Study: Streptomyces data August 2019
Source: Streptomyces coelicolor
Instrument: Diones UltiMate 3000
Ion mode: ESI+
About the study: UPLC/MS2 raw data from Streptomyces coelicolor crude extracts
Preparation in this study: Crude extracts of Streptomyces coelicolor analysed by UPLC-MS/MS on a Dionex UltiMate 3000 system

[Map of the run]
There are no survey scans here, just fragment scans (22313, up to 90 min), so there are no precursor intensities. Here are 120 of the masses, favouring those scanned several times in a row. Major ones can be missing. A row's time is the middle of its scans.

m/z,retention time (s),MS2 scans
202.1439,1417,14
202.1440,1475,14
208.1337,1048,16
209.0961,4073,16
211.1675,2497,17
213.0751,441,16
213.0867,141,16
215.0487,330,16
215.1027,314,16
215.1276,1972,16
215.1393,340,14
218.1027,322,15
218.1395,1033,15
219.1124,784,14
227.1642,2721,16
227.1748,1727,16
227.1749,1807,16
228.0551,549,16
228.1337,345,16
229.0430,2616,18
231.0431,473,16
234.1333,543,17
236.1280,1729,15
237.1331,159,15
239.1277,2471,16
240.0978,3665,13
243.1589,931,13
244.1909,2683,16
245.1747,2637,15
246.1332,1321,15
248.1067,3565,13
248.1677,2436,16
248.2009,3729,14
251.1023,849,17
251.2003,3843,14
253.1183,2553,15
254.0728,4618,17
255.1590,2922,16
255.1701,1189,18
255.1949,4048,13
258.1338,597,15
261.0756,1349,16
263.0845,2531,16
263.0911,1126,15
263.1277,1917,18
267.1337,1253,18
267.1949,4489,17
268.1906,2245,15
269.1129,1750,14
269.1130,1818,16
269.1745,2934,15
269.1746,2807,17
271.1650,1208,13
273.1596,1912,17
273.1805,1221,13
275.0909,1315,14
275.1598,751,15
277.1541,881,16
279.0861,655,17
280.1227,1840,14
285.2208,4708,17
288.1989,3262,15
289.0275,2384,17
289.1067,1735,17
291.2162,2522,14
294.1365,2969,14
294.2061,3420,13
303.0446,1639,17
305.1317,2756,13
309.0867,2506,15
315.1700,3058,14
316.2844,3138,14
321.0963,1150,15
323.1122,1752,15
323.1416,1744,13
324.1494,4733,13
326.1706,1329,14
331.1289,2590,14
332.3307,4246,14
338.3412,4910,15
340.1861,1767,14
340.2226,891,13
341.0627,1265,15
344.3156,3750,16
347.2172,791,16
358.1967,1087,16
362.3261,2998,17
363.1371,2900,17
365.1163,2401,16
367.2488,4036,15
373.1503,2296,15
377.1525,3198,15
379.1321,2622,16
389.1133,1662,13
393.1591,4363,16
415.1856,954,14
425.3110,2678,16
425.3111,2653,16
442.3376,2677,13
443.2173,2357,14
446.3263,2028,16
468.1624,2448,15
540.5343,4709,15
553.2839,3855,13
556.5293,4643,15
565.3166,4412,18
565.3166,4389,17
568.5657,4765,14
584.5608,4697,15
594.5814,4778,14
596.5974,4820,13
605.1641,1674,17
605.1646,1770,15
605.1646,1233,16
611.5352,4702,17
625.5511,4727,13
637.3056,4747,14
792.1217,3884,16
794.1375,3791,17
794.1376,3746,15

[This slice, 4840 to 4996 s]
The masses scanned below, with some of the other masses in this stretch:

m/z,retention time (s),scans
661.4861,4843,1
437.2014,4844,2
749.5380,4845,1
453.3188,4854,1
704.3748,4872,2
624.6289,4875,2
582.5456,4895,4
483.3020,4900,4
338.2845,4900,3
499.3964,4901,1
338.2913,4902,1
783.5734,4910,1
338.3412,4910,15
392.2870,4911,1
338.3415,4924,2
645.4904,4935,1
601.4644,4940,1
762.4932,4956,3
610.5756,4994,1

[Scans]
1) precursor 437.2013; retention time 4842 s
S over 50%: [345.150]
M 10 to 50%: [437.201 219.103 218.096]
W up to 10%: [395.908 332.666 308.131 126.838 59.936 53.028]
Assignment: Likely formula C32H24N2 ([M+H]+, ion C32H25N2+). Class: Naphthalenes.

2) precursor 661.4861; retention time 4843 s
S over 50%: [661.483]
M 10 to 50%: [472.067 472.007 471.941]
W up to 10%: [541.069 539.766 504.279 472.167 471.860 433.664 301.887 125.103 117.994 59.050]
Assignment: Composition C34H70NaO10+; not identified further. This ion alone may not settle the call.

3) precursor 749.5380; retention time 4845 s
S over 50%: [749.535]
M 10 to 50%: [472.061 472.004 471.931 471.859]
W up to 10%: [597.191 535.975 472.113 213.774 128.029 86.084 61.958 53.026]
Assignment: Best ion formula, uncertain: C38H78NaO12+. This ion alone may not settle the call.

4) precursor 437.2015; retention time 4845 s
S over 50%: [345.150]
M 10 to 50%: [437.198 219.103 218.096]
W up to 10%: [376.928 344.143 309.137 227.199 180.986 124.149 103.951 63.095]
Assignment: Likely formula C32H24N2 ([M+H]+, ion C32H25N2+). Class: Naphthalenes.

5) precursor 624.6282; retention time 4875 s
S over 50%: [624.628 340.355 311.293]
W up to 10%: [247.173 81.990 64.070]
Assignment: Composition C40H82NO3+; not identified further. Class: Fatty Acyls.

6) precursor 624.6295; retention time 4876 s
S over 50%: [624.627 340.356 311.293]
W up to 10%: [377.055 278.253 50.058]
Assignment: Best ion formula, uncertain: C40H82NO3+. Class: Fatty Acyls.
Chance of each structure for C40H81NO3 [M+H]+: 2-[2-hydroxyethyl(octadecyl)amino]ethyl octadecanoate, CCCCCCCCCCCCCCCCCCN(CCO)CCOC(=O)CCCCCCCCCCCCCCCCC (0.26); not listed (0.74)

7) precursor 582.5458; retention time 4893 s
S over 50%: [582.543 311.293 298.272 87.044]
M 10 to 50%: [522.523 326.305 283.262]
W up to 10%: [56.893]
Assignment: Neutral losses: C2H4O2 to 522.523. Best ion formula, uncertain: C36H72NO4+. Class: Fatty Acyls.

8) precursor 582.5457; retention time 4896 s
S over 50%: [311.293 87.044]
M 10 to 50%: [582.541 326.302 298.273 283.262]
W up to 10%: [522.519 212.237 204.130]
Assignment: Best ion formula, uncertain: C36H72NO4+. Class: Fatty Acyls.

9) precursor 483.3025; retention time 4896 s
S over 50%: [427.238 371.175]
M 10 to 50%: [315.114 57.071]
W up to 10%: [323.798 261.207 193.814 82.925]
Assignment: Neutral losses: C4H8 to 427.238. Likely formula C30H43O3P ([M+H]+, ion C30H44O3P+). Class: Benzene and substituted derivatives.
Chance of each structure for C30H43O3P [M+H]+: CC(C)(C)c1cc2c(c(C(C)(C)C)c1)OP(C=O)Oc1c(cc(C(C)(C)C)cc1C(C)(C)C)C2 (0.21); not listed (0.79)

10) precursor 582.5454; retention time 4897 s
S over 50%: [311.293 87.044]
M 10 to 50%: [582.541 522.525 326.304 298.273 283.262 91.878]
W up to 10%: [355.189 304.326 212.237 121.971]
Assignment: Neutral losses: C2H4O2 to 522.525. Best ion formula, uncertain: C36H72NO4+. Class: Fatty Acyls.

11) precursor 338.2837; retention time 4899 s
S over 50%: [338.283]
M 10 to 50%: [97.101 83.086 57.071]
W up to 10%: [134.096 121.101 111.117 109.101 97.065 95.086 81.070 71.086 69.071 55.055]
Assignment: Fragments with one fitting formula: 97.101 C7H13+, 95.086 C7H11+, 83.086 C6H11+, 69.071 C5H9+, 57.071 C4H9+. Ranked ion formulas (unconfirmed): C24H36N+, score 0.72.

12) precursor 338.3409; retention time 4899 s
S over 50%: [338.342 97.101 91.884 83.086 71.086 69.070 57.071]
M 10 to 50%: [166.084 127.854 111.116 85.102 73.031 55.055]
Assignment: Composition C22H44NO+; not identified further.

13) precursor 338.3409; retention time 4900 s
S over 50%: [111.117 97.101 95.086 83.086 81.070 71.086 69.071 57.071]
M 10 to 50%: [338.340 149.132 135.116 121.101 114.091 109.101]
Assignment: Likely formula C22H43NO ([M+H]+, ion C22H44NO+). Class: Fatty Acyls.

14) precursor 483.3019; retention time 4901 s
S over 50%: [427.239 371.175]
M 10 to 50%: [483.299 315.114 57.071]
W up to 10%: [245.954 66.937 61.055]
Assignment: Neutral losses: C4H8 to 427.239. Likely formula C30H43O3P ([M+H]+, ion C30H44O3P+). Class: Benzene and substituted derivatives.
Chance of each structure for C30H43O3P [M+H]+: CC(C)(C)c1cc2c(c(C(C)(C)C)c1)OP(C=O)Oc1c(cc(C(C)(C)C)cc1C(C)(C)C)C2 (0.21); not listed (0.79)

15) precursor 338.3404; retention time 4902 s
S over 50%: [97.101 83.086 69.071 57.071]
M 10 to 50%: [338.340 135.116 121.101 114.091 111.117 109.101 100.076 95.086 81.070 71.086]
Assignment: Likely formula C22H43NO ([M+H]+, ion C22H44NO+). Class: Fatty Acyls.

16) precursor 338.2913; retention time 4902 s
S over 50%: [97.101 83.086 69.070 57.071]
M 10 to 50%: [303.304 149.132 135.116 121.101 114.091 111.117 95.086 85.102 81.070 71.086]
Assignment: Fragments with one fitting formula: 97.101 C7H13+, 83.086 C6H11+, 81.070 C6H9+, 69.070 C5H9+, 57.071 C4H9+.

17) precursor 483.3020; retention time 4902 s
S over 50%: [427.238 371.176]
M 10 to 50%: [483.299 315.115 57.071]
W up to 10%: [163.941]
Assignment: Neutral losses: C4H8 to 427.238. Likely formula C30H43O3P ([M+H]+, ion C30H44O3P+). Class: Benzene and substituted derivatives.
Chance of each structure for C30H43O3P [M+H]+: CC(C)(C)c1cc2c(c(C(C)(C)C)c1)OP(C=O)Oc1c(cc(C(C)(C)C)cc1C(C)(C)C)C2 (0.21); not listed (0.79)

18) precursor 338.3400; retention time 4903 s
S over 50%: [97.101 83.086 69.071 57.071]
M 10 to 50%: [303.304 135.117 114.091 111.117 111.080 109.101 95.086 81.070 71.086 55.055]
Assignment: Lipid FA 22:1 amide (C22H43NO, [M+H]+), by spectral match. Compound class: fatty acid amide.

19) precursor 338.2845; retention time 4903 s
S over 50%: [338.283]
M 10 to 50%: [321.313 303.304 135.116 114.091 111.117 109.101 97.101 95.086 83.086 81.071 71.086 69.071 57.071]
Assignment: Fragments with one fitting formula: 97.101 C7H13+, 83.086 C6H11+, 71.086 C5H11+, 69.071 C5H9+, 57.071 C4H9+. Ranked ion formulas (unconfirmed): C24H36N+, score 0.73.

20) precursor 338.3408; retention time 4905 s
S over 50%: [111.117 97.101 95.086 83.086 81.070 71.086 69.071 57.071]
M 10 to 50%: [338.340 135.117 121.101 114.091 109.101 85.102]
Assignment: Likely formula C22H43NO ([M+H]+, ion C22H44NO+). Class: Fatty Acyls.

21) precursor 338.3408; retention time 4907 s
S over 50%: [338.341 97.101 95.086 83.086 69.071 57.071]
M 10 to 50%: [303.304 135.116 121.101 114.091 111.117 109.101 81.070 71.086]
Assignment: Neutral losses: H2O + NH3 to 303.304. Likely formula C22H43NO ([M+H]+, ion C22H44NO+). Class: Fatty Acyls.

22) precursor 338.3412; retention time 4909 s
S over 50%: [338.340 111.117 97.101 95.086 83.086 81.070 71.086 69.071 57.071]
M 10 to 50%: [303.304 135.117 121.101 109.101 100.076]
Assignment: Neutral losses: H2O + NH3 to 303.304. Likely formula C22H43NO ([M+H]+, ion C22H44NO+). Class: Fatty Acyls.

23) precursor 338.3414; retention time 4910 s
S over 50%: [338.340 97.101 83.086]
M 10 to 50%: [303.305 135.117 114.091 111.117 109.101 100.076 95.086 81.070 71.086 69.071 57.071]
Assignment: Neutral losses: H2O + NH3 to 303.305. Likely formula C22H43NO ([M+H]+, ion C22H44NO+). Class: Fatty Acyls.

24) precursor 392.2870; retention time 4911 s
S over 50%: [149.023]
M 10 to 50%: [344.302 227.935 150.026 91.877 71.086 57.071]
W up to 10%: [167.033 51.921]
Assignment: Fragments with one fitting formula: 71.086 C5H11+, 57.071 C4H9+.

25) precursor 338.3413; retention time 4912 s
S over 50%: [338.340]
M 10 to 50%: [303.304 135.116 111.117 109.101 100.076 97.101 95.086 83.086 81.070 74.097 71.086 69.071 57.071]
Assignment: Lipid FA 22:1 amide (C22H43NO, [M+H]+), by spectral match. Compound class: fatty acid amide.

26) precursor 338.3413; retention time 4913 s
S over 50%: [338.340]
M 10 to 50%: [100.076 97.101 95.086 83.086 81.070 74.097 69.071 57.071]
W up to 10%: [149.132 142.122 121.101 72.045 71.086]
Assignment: Likely formula C22H43NO ([M+H]+, ion C22H44NO+).

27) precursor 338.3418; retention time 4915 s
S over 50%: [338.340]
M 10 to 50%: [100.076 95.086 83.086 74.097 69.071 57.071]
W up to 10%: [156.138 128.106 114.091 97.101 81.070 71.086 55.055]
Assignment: Likely formula C22H43NO ([M+H]+, ion C22H44NO+).

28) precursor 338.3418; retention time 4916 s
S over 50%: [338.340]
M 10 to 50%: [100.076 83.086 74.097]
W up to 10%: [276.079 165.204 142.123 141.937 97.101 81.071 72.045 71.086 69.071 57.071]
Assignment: Likely formula C22H43NO ([M+H]+, ion C22H44NO+). Class: Fatty Acyls.

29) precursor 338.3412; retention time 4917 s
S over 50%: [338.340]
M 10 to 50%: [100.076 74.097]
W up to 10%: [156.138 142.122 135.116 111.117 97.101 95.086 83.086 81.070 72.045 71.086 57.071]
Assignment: Likely formula C22H43NO ([M+H]+, ion C22H44NO+).

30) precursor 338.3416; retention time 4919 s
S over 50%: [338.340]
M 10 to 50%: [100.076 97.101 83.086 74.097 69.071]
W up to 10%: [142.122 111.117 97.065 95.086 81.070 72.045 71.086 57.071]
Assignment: Likely formula C22H43NO ([M+H]+, ion C22H44NO+). Class: Fatty Acyls.

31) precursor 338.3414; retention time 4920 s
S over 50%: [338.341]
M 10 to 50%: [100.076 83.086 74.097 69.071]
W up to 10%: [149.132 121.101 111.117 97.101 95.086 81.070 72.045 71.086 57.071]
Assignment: Likely formula C22H43NO ([M+H]+, ion C22H44NO+).

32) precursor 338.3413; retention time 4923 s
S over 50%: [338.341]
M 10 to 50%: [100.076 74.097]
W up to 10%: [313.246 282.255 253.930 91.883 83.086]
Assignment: Best ion formula, uncertain: C22H44NO+.

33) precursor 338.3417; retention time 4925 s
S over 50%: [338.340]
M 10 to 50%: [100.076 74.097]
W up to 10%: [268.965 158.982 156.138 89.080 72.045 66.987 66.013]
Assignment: Tentatively the lipid FA 18:1 amide of diethylamine (C22H43NO, [M+H]+).

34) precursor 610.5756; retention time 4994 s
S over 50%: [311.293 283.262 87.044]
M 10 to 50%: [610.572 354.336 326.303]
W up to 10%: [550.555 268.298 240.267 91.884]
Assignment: Best ion formula, uncertain: C38H76NO4+.
Chance of each structure for C38H76NO4 [M]+: bis(2-hexadecanoyloxyethyl)-dimethylazanium, CCCCCCCCCCCCCCCC(=O)OCC[N+](C)(C)CCOC(=O)CCCCCCCCCCCCCCC (0.20); CCC(CCCC(C)CCCC(C)C)CC(=O)OCC[N+](C)(C)CCOC(=O)CC(CC)CCCC(C)CCCC(C)C (0.03); not listed (0.77)

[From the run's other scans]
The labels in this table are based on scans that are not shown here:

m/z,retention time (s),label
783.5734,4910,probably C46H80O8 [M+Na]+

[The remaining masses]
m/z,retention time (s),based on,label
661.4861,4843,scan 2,probably C34H70NaO10+
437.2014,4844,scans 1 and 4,probably C32H24N2 [M+H]+
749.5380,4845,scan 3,tentatively C38H78NaO12+
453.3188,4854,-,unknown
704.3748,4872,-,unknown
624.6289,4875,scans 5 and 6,C40H82NO3+
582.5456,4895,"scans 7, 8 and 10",tentatively C36H72NO4+
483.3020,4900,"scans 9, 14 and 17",probably C30H43O3P [M+H]+
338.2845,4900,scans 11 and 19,unknown
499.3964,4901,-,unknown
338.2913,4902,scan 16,unknown
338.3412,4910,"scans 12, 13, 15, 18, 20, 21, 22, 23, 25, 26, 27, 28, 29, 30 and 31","putatively FA 22:1 amide, C22H43NO [M+H]+, usually a lab contaminant"
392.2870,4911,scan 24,unknown
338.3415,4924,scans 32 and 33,"tentatively FA 18:1 amide of diethylamine, C22H43NO [M+H]+, usually a lab contaminant"
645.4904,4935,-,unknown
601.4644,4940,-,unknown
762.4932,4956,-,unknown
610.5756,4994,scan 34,tentatively C38H76NO4+